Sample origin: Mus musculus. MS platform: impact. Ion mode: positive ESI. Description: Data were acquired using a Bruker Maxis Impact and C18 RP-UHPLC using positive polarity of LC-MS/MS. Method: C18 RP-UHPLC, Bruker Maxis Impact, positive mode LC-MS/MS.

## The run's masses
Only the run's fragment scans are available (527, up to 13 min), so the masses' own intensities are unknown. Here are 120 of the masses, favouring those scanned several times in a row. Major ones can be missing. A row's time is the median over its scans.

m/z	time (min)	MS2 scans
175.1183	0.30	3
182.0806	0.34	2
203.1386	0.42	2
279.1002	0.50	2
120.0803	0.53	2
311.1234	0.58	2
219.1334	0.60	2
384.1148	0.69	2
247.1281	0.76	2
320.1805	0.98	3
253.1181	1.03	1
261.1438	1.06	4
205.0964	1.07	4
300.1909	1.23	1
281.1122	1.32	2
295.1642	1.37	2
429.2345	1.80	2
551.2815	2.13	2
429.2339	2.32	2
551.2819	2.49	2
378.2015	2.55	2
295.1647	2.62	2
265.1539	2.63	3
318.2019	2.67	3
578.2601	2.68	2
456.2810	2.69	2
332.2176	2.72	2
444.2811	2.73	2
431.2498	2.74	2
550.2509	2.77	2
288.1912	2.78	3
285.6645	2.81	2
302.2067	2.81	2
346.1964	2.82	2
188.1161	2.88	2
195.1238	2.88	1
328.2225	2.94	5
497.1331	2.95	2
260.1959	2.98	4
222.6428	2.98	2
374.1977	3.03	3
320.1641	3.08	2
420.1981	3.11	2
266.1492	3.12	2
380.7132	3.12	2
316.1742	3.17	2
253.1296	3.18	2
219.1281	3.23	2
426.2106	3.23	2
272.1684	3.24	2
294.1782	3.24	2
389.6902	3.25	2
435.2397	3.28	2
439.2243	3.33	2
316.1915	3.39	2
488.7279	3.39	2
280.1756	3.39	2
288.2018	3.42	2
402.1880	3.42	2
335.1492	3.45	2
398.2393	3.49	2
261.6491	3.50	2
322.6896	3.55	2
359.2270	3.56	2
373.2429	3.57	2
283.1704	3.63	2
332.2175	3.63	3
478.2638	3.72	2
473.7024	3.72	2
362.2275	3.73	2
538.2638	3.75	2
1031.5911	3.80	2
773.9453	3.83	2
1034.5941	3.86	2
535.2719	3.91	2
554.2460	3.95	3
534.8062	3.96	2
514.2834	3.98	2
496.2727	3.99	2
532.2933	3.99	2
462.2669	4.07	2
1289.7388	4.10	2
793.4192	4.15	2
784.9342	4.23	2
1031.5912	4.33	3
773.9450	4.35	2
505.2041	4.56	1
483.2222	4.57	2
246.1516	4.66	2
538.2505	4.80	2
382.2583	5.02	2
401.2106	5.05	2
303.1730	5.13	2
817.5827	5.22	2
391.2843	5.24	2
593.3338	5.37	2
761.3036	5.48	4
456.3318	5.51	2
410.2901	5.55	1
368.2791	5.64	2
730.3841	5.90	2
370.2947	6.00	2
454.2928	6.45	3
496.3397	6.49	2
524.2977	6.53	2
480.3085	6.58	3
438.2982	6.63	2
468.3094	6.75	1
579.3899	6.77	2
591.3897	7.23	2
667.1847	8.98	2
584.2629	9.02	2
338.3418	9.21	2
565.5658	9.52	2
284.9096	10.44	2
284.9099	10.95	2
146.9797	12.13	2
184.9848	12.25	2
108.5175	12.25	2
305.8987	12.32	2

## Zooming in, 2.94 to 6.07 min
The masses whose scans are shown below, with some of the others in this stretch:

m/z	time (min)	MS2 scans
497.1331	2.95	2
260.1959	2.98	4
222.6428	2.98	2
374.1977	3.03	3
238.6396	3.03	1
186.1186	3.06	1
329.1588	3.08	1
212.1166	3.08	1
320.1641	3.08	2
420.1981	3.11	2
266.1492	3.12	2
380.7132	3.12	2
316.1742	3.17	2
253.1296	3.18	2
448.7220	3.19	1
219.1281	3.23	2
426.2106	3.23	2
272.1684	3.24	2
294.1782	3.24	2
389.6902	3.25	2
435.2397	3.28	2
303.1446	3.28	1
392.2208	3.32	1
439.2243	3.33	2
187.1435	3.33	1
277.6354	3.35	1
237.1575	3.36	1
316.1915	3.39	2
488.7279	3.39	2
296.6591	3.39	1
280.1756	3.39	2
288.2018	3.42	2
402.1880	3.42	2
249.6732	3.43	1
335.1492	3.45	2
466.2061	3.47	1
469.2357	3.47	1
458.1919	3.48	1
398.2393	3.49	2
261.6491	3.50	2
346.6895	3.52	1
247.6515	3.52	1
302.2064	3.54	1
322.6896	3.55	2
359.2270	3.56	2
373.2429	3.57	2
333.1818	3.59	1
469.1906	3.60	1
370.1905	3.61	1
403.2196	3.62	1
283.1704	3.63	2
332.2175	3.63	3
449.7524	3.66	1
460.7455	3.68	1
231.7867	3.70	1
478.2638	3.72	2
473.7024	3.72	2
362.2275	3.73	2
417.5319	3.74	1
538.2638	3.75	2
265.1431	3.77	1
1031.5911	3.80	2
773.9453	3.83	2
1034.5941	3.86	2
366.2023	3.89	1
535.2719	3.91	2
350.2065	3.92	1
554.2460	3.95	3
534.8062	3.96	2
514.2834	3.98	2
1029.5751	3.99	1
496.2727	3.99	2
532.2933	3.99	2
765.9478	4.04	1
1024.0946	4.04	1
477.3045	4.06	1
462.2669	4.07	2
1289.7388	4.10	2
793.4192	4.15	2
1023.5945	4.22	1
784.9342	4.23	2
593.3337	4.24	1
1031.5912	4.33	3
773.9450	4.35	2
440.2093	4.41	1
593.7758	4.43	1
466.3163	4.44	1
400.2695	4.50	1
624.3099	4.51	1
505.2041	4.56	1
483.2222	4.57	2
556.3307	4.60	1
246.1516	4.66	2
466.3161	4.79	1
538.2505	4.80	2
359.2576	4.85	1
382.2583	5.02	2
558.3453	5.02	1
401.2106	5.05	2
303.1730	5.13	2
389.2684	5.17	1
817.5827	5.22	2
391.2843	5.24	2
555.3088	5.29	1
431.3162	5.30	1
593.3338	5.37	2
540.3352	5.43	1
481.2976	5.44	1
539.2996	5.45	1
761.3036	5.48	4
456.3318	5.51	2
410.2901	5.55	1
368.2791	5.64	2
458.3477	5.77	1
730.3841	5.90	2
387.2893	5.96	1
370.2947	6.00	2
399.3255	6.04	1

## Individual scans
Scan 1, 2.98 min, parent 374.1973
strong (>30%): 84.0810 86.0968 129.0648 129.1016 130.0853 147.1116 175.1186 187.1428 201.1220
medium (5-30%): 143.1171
Small ions: 147.1116 C6H15N2O2+, 129.0648 C5H9N2O2+, 86.0968 C5H12N+, 84.0810 C5H10N+. No confident formula. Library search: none.

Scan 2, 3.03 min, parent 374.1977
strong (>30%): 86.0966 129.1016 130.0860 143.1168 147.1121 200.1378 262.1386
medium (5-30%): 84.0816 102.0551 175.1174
Small ions: 147.1121 C6H15N2O2+, 130.0860 C6H12NO2+, 102.0551 C4H8NO2+, 86.0966 C5H12N+. No confident formula. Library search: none.

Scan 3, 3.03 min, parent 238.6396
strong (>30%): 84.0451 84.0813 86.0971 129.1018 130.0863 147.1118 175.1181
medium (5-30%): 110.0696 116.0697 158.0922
No confident formula. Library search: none.

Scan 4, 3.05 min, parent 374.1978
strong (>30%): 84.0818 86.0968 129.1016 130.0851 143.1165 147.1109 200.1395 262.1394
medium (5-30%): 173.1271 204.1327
Small ions: 129.1016 C6H13N2O+, 86.0968 C5H12N+. No confident formula. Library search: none.

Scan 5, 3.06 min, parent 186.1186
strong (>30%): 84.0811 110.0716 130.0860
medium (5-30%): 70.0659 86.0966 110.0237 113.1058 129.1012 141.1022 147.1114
No confident formula. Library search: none.

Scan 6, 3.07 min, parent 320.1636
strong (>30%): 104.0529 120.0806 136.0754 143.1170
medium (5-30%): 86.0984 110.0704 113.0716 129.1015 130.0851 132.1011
Likely formula C13H25N3O4S ([M+H]+, ion C13H26N3O4S+).
Peak assignments: 143.1170 = C7H15N2O+; 136.0754 = C8H10NO+; 132.1011 = C6H14NO2+; 130.0851 = C6H12NO2+; 129.1015 = C6H13N2O+; 120.0806 = C8H10N+; 110.0704 = C5H8N3+; 104.0529 = C4H10NS+

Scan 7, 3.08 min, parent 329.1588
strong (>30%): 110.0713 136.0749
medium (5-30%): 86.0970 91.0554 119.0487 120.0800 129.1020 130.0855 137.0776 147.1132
Small ions: 129.1020 C6H13N2O+, 120.0800 C8H10N+. No confident formula. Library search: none.

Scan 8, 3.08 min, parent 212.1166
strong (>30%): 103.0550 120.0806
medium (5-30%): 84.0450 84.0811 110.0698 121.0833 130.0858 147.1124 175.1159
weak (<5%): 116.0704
Small ions: 147.1124 C6H15N2O2+, 120.0806 C8H10N+, 84.0811 C5H10N+. No confident formula. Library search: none.

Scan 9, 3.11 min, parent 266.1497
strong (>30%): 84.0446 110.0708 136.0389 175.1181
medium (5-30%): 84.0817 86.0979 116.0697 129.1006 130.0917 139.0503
Small ions: 116.0697 C5H10NO2+, 110.0708 C5H8N3+, 84.0446 C4H6NO+. No confident formula. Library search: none.

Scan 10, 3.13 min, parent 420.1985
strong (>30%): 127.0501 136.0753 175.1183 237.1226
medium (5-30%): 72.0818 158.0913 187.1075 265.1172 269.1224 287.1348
Small ions: 158.0913 C6H12N3O2+, 136.0753 C8H10NO+, 127.0501 C5H7N2O2+. No confident formula. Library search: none.

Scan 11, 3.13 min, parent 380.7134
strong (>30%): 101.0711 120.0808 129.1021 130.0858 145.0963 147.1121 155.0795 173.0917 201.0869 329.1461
Small ions: 173.0917 C7H13N2O3+, 147.1121 C6H15N2O2+, 145.0963 C6H13N2O2+, 130.0858 C6H12NO2+, 129.1021 C6H13N2O+, 120.0808 C8H10N+, 101.0711 C4H9N2O+. No confident formula. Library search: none.

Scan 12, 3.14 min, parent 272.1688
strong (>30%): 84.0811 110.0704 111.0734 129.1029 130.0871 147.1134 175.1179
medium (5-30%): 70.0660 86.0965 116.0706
Tentative composition C11H22N5O3+.
Peak assignments: 175.1179 = C6H15N4O2+ (loss of C5H7NO); 116.0706 = C5H10NO2+; 110.0704 = C5H8N3+; 86.0965 = C5H12N+; 84.0811 = C5H10N+

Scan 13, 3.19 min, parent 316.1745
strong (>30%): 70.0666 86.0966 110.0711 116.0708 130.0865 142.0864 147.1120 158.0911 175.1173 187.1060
Small ions: 147.1120 C6H15N2O2+, 142.0864 C7H12NO2+, 130.0865 C6H12NO2+, 116.0708 C5H10NO2+, 110.0711 C5H8N3+, 86.0966 C5H12N+. No confident formula. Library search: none.

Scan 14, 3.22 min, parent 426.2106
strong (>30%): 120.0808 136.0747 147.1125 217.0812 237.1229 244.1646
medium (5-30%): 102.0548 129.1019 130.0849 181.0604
Small ions: 147.1125 C6H15N2O2+, 129.1019 C6H13N2O+, 120.0808 C8H10N+, 102.0548 C4H8NO2+. No confident formula. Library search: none.

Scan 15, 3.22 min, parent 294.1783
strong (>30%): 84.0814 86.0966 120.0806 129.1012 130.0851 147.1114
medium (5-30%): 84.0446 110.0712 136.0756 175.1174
Small ions: 86.0966 C5H12N+, 84.0446 C4H6NO+. No confident formula. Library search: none.

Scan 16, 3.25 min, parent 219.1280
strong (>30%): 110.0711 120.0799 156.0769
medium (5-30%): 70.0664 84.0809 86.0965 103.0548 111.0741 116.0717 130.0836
Small ions: 86.0965 C5H12N+, 84.0809 C5H10N+. No confident formula. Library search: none.

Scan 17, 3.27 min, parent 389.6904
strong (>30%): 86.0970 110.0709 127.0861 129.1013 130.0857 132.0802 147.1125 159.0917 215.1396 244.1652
Small ions: 159.0917 C10H11N2+, 147.1125 C6H15N2O2+, 132.0802 C9H10N+, 130.0857 C6H12NO2+, 127.0861 C6H11N2O+, 110.0709 C5H8N3+. No confident formula. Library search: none.

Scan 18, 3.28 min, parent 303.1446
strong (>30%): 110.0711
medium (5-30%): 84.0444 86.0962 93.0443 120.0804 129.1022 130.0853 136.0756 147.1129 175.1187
Tentative composition C15H19N4O3+. Likely class: Carboxylic acids and derivatives.
Peak assignments: 136.0756 = C8H10NO+; 130.0853 = C6H12NO2+; 129.1022 = C6H13N2O+; 120.0804 = C8H10N+; 110.0711 = C5H8N3+; 93.0443 = C5H5N2+; 86.0962 = C5H12N+; 84.0444 = C4H6NO+
Chance of each structure for C15H18N4O3 [M+H]+: Histidinyl-Phenylalanine, NC(Cc1cnc[nH]1)C(=O)NC(Cc1ccccc1)C(=O)O (37%); something else (63%)

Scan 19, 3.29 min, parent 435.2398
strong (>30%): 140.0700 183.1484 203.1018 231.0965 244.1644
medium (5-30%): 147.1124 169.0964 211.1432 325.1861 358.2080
Probably not a sample metabolite as such: magnesium adduct ion, MgC15H38N3O8Na+.

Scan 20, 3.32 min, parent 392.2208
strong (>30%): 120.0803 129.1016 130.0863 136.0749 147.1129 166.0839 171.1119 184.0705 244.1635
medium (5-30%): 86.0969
Small ions: 130.0863 C6H12NO2+, 129.1016 C6H13N2O+, 120.0803 C8H10N+, 86.0969 C5H12N+. No confident formula. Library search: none.

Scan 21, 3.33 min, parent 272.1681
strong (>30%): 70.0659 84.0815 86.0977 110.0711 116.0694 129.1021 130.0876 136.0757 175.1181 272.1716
Small ions: 129.1021 C6H13N2O+. No confident formula. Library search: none.

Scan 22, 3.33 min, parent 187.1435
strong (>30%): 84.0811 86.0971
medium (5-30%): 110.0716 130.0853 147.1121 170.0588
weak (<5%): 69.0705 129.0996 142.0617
Composition C9H19N2O2+; not identified further.
Peak assignments: 147.1121 = C6H15N2O2+ (loss of C3H4); 130.0853 = C6H12NO2+ (loss of C3H7N); 86.0971 = C5H12N+; 84.0811 = C5H10N+; 69.0705 = C5H9+

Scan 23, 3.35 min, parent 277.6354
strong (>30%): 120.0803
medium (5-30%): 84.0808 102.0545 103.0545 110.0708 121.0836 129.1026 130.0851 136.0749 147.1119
No confident formula. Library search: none.

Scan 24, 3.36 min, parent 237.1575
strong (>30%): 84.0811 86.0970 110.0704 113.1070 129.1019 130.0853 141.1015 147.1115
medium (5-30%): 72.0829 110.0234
Small ions: 129.1019 C6H13N2O+, 113.1070 C6H13N2+, 84.0811 C5H10N+. No confident formula. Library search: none.

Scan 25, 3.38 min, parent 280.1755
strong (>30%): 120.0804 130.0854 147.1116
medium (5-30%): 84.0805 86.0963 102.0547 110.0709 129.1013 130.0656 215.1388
Small ions: 147.1116 C6H15N2O2+, 110.0709 C5H8N3+, 102.0547 C4H8NO2+, 86.0963 C5H12N+, 84.0805 C5H10N+. No confident formula. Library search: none.

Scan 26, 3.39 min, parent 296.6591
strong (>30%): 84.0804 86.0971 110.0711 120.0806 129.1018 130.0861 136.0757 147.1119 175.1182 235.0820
Small ions: 84.0804 C5H10N+. No confident formula. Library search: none.

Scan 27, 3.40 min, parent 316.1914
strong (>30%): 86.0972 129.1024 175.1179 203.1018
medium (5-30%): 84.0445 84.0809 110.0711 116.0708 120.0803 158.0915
Tentative composition C19H26NO3+. This spectrum alone may not be enough to confirm it. Much of the strong signal is not assigned to this ion.

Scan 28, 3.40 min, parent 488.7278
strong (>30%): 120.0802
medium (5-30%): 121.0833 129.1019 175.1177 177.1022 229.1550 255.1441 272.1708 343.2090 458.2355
Small ions: 129.1019 C6H13N2O+, 120.0802 C8H10N+. No confident formula. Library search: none.

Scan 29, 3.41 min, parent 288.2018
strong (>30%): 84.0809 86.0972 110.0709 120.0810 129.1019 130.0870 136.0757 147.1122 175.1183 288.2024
Small ions: 147.1122 C6H15N2O2+, 129.1019 C6H13N2O+, 110.0709 C5H8N3+, 84.0809 C5H10N+. No confident formula. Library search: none.

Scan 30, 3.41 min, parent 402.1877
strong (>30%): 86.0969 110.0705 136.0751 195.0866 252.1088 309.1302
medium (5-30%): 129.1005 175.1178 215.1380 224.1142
Small ions: 136.0751 C8H10NO+, 110.0705 C5H8N3+. No confident formula. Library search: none.

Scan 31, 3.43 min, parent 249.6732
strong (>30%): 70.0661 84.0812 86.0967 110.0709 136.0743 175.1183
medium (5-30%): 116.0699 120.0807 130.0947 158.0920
No confident formula. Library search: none.

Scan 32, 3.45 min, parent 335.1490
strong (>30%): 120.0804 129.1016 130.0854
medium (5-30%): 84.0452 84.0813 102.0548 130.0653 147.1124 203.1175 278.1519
Small ions: 147.1124 C6H15N2O2+, 130.0653 C9H8N+, 129.1016 C6H13N2O+, 120.0804 C8H10N+, 102.0548 C4H8NO2+. No confident formula. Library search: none.

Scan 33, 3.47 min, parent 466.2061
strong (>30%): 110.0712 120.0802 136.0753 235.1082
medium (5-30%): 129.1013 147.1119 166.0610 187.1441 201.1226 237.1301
Small ions: 147.1119 C6H15N2O2+, 136.0753 C8H10NO+, 120.0802 C8H10N+. No confident formula. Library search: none.

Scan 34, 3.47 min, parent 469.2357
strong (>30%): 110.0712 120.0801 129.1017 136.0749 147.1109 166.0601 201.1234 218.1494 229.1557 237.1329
Small ions: 129.1017 C6H13N2O+, 120.0801 C8H10N+. No confident formula. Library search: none.

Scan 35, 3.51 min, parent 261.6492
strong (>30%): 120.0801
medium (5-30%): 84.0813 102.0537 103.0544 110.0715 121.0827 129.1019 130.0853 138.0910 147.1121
No confident formula. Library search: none.

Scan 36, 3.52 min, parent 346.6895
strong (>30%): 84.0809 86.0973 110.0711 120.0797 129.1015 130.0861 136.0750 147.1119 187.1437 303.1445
Small ions: 136.0750 C8H10NO+, 130.0861 C6H12NO2+, 120.0797 C8H10N+, 110.0711 C5H8N3+, 84.0809 C5H10N+. No confident formula. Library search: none.

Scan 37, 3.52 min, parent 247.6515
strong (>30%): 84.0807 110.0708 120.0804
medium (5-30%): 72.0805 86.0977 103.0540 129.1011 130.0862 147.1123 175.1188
No confident formula. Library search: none.

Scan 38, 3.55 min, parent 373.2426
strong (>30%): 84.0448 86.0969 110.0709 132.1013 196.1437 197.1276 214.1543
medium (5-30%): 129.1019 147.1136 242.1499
Likely formula C17H32N4O5 ([M+H]+, ion C17H33N4O5+).
Peak assignments: 242.1499 = C11H20N3O3+; 214.1543 = C10H20N3O2+; 197.1276 = C10H17N2O2+; 196.1437 = C10H18N3O+; 132.1013 = C6H14NO2+; 129.1019 = C6H13N2O+; 110.0709 = C5H8N3+; 86.0969 = C5H12N+; 84.0448 = C4H6NO+

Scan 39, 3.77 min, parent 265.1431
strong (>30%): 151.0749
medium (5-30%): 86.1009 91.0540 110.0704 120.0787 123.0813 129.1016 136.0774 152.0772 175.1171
Small ions: 129.1016 C6H13N2O+, 110.0704 C5H8N3+, 91.0540 C7H7+. Formula candidates: C15H21O4+ 0.10. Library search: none.

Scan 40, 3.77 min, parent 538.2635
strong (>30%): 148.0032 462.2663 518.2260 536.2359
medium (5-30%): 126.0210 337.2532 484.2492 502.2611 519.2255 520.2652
Tentative composition C28H36N5O6+. This scan alone may not settle the call.

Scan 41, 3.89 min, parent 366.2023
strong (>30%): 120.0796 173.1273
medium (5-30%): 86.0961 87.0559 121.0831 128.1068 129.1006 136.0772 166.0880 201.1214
Small ions: 128.1068 C7H14NO+, 86.0961 C5H12N+. No confident formula. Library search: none.

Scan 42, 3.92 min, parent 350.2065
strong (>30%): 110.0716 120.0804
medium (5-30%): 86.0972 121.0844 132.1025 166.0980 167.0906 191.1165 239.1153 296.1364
Likely formula C18H27N3O4 ([M+H]+, ion C18H28N3O4+).
Peak assignments: 191.1165 = C11H15N2O+; 166.0980 = C10H14O2+•; 120.0804 = C8H10N+; 110.0716 = C5H8N3+
Chance of each structure for C18H27N3O4 [M+H]+: Phe-Ala-Ile, CCC(C)C(NC(=O)C(C)NC(=O)C(N)Cc1ccccc1)C(=O)O (29%); Phe-Ile-Ala, CCC(C)C(NC(=O)C(N)Cc1ccccc1)C(=O)NC(C)C(=O)O (6%); Ala-Phe-Ile, CCC(C)C(NC(=O)C(Cc1ccccc1)NC(=O)C(C)N)C(=O)O (6%); Ala-Phe-Leu, CC(C)CC(NC(=O)C(Cc1ccccc1)NC(=O)C(C)N)C(=O)O (6%); Phe-Leu-Ala, CC(C)CC(NC(=O)C(N)Cc1ccccc1)C(=O)NC(C)C(=O)O (5%); something else (48%)

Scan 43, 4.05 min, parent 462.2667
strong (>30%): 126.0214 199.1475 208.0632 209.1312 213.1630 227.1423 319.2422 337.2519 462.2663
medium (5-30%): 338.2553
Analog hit: Taurodeoxycholic acid | CC(CCC(=O)NCCS(=O)(=O)O)C1CCC2C3CCC4CC(O)CCC4(C)C3CC(O)C12C | [M+H-2H2O]+ | delta -2.0157 | -H2. 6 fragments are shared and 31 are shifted. Ion formula C26H40NO4S+. The formula is firmer than the structure.
Peak assignments: 462.2663 = C26H40NO4S+ precursor; 337.2519 = C24H33O+; 319.2422 = C24H31+; 227.1423 = C16H19O+; 213.1630 = C16H21+; 209.1312 = C16H17+; 208.0632 = C7H14NO4S+; 199.1475 = C15H19+; 126.0214 = C2H8NO3S+

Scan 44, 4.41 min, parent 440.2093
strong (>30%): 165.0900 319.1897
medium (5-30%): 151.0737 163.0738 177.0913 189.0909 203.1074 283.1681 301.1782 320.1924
Composition C22H34NO6S+; not identified further.
Peak assignments: 319.1897 = C19H27O4+; 301.1782 = C19H25O3+; 283.1681 = C19H23O2+; 189.0909 = C12H13O2+; 177.0913 = C11H13O2+; 165.0900 = C10H13O2+; 163.0738 = C10H11O2+

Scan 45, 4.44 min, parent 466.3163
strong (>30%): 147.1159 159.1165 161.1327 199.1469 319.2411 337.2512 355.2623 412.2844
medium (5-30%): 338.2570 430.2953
glycohyocholic acid, C26H43NO6, [M+H]+, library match (level 2). SMILES CC(CCC(=O)NCC(=O)O)C1CCC2C3C(O)C(O)C4CC(O)CCC4(C)C3CCC12C.
Peak assignments: 430.2953 = C26H40NO4+ (loss of 2 H2O); 412.2844 = C26H38NO3+ (loss of 3 H2O); 355.2623 = C24H35O2+; 337.2512 = C24H33O+; 319.2411 = C24H31+; 199.1469 = C15H19+; 161.1327 = C12H17+; 159.1165 = C12H15+; 147.1159 = C11H15+

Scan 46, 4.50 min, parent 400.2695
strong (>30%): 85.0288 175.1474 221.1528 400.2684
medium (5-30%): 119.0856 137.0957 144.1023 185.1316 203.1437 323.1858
CAR 14:2;O2, C21H37NO6, [M+H]+; acylcarnitine by its class-specific fragments.
Peak assignments: 400.2684 = C21H38NO6+ precursor; 221.1528 = C14H21O2+; 185.1316 = C14H17+; 175.1474 = C13H19+; 144.1023 = C7H14NO2+; 137.0957 = C9H13O+; 119.0856 = C9H11+; 85.0288 = C4H5O2+

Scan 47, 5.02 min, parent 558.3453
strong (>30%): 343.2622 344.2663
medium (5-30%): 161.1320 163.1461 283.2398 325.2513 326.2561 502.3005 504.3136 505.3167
Tentative composition C29H52NO7S+. Likely class: Steroids and steroid derivatives.
Peak assignments: 504.3136 = C29H46NO4S+ (loss of 3 H2O); 343.2622 = C23H35O2+; 283.2398 = C21H31+; 161.1320 = C12H17+
Chance of each structure for C29H51NO7S [M+H]+: CC(CCCC(C)C1CCC2C3C(O)CC4CC(O)CCC4(C)C3CC(O)C12C)C(=O)NCCS(=O)(=O)O (5%); CC(C)C(CS(=O)(=O)O)NC(=O)CCC(C)C1CCC2C3C(O)CC4CC(O)CCC4(C)C3CC(O)C12C (5%); something else (90%)

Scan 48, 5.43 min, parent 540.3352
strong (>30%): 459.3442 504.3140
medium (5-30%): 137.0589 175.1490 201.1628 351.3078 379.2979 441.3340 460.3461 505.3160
Tentative composition C29H50NO6S+. This spectrum alone may not be enough to confirm it.
Peak assignments: 504.3140 = C29H46NO4S+ (loss of 2 H2O); 459.3442 = C29H47O4+ (loss of H3NO2S); 441.3340 = C29H45O3+; 379.2979 = C27H39O+; 351.3078 = C23H43S+; 201.1628 = C15H21+; 137.0589 = C8H9O2+
Chance of each structure for C29H51NO7S [M+H-H2O]+: CC(CCCC(C)C1CCC2C3C(O)CC4CC(O)CCC4(C)C3CC(O)C12C)C(=O)NCCS(=O)(=O)O (16%); something else (84%)

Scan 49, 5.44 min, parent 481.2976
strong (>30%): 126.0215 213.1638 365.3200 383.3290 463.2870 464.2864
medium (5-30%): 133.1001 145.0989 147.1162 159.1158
Precursor loses H2O to 463.2870. Small ions: 159.1158 C12H15+, 147.1162 C11H15+, 133.1001 C10H13+. No confident formula. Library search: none.

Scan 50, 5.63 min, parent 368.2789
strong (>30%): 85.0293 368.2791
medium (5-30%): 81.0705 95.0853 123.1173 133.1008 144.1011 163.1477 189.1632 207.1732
Tentative composition C21H38NO4+. This spectrum alone may not be enough to confirm it.

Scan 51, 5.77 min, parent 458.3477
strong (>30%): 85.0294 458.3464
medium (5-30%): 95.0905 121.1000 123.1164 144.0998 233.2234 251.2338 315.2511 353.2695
Composition C25H48NO6+; not identified further. This scan alone may not settle the call.

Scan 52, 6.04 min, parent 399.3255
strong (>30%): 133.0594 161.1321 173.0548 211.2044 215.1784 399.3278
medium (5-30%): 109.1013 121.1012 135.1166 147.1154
Small ions: 173.0548 C6H9N2O4+, 161.1321 C12H17+, 135.1166 C10H15+, 121.1012 C9H13+, 109.1013 C8H13+. No confident formula. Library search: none.

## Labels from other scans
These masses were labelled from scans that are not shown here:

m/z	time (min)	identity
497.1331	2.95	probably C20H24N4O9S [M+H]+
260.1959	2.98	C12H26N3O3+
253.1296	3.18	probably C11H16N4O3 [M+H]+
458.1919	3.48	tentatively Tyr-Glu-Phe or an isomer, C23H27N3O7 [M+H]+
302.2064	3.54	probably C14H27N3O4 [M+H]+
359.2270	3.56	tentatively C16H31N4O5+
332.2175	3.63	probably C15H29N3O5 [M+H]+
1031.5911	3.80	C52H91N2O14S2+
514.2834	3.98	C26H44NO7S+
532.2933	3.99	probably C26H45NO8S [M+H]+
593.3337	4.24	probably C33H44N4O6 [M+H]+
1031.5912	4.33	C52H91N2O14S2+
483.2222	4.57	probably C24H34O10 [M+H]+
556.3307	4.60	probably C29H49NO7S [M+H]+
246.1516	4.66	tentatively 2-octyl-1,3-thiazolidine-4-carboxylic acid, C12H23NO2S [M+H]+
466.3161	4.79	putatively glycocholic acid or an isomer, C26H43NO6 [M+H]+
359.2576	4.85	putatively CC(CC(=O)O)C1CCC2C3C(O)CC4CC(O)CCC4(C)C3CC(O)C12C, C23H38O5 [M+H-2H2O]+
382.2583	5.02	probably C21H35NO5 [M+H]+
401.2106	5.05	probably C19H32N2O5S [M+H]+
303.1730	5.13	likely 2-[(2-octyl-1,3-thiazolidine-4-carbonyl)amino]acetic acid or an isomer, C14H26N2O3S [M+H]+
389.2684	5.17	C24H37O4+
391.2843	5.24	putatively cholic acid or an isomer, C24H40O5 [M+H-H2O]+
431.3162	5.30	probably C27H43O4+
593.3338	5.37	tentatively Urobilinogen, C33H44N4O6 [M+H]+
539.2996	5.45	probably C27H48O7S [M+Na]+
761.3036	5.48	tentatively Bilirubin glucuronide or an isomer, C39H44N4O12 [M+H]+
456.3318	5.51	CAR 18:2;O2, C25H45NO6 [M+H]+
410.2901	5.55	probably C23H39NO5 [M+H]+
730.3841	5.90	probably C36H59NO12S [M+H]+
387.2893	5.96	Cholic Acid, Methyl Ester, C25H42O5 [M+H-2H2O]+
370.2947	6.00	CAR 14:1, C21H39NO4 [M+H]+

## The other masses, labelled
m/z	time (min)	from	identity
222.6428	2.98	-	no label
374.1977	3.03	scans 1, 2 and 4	no label
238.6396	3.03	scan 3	no label
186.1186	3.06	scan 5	no label
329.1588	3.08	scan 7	no label
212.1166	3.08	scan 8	no label
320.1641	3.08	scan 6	probably C13H25N3O4S [M+H]+
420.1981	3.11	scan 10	no label
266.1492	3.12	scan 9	no label
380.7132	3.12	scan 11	no label
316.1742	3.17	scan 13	no label
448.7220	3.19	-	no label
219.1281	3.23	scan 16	no label
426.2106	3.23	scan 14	no label
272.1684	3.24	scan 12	tentatively C11H22N5O3+
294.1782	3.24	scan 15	no label
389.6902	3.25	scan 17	no label
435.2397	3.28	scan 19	probably a magnesium adduct ion
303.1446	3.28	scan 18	tentatively C15H19N4O3+
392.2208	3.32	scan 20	no label
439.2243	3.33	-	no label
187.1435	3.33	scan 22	C9H19N2O2+
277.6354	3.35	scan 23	no label
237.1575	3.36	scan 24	no label
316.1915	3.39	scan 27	tentatively C19H26NO3+ (the spectrum may be mixed)
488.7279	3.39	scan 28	no label
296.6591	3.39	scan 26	no label
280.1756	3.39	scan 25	no label
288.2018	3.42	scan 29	no label
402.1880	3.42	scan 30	no label
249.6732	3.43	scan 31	no label
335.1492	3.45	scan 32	no label
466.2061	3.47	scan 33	no label
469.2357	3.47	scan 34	no label
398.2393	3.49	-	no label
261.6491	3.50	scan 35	no label
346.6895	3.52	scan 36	no label
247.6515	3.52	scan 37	no label
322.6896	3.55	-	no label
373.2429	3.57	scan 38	probably C17H32N4O5 [M+H]+
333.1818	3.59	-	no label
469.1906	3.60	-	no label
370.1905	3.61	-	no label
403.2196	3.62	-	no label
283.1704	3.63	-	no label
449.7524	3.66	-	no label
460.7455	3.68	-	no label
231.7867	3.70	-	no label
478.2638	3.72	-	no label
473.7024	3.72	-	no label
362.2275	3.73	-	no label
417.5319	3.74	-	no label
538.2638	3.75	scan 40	tentatively C28H36N5O6+
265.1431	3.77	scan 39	no label
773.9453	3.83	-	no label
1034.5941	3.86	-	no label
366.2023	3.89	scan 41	no label
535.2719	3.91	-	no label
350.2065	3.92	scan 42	probably C18H27N3O4 [M+H]+
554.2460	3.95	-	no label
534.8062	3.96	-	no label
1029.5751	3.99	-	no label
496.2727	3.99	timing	probably [M+H-2H2O]+ of the molecule that gives 532.2933 (C26H45NO8S)
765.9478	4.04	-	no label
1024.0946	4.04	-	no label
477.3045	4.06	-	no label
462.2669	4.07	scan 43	C26H40NO4S+
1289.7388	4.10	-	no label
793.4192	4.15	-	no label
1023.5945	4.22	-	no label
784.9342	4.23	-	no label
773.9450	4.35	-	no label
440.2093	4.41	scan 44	C22H34NO6S+
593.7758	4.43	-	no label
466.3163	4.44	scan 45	putatively glycohyocholic acid, C26H43NO6 [M+H]+
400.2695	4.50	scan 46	CAR 14:2;O2, C21H37NO6 [M+H]+
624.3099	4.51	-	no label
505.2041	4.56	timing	probably [M+Na]+ of the molecule that gives 483.2222 (C24H34O10)
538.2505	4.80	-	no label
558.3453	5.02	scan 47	tentatively C29H52NO7S+
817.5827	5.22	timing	probably [2M+H]+ of the molecule that gives 391.2843 (putatively cholic acid or an isomer)
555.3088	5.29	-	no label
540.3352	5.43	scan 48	tentatively C29H50NO6S+
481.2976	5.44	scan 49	no label
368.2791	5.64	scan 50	tentatively C21H38NO4+
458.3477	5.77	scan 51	probably C25H48NO6+
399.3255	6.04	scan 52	no label

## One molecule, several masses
- At 3.99 min, 2 masses probably come from one molecule, C26H45NO8S: 532.2933 [M+H]+ and 496.2727 [M+H-2H2O]+.
- At 4.57 min, 2 masses probably come from one molecule, C24H34O10: 483.2222 [M+H]+ and 505.2041 [M+Na]+.
- At 5.24 min, 2 masses probably come from one molecule, putatively cholic acid or an isomer (C24H40O5): 391.2843 [M+H-H2O]+ and 817.5827 [2M+H]+.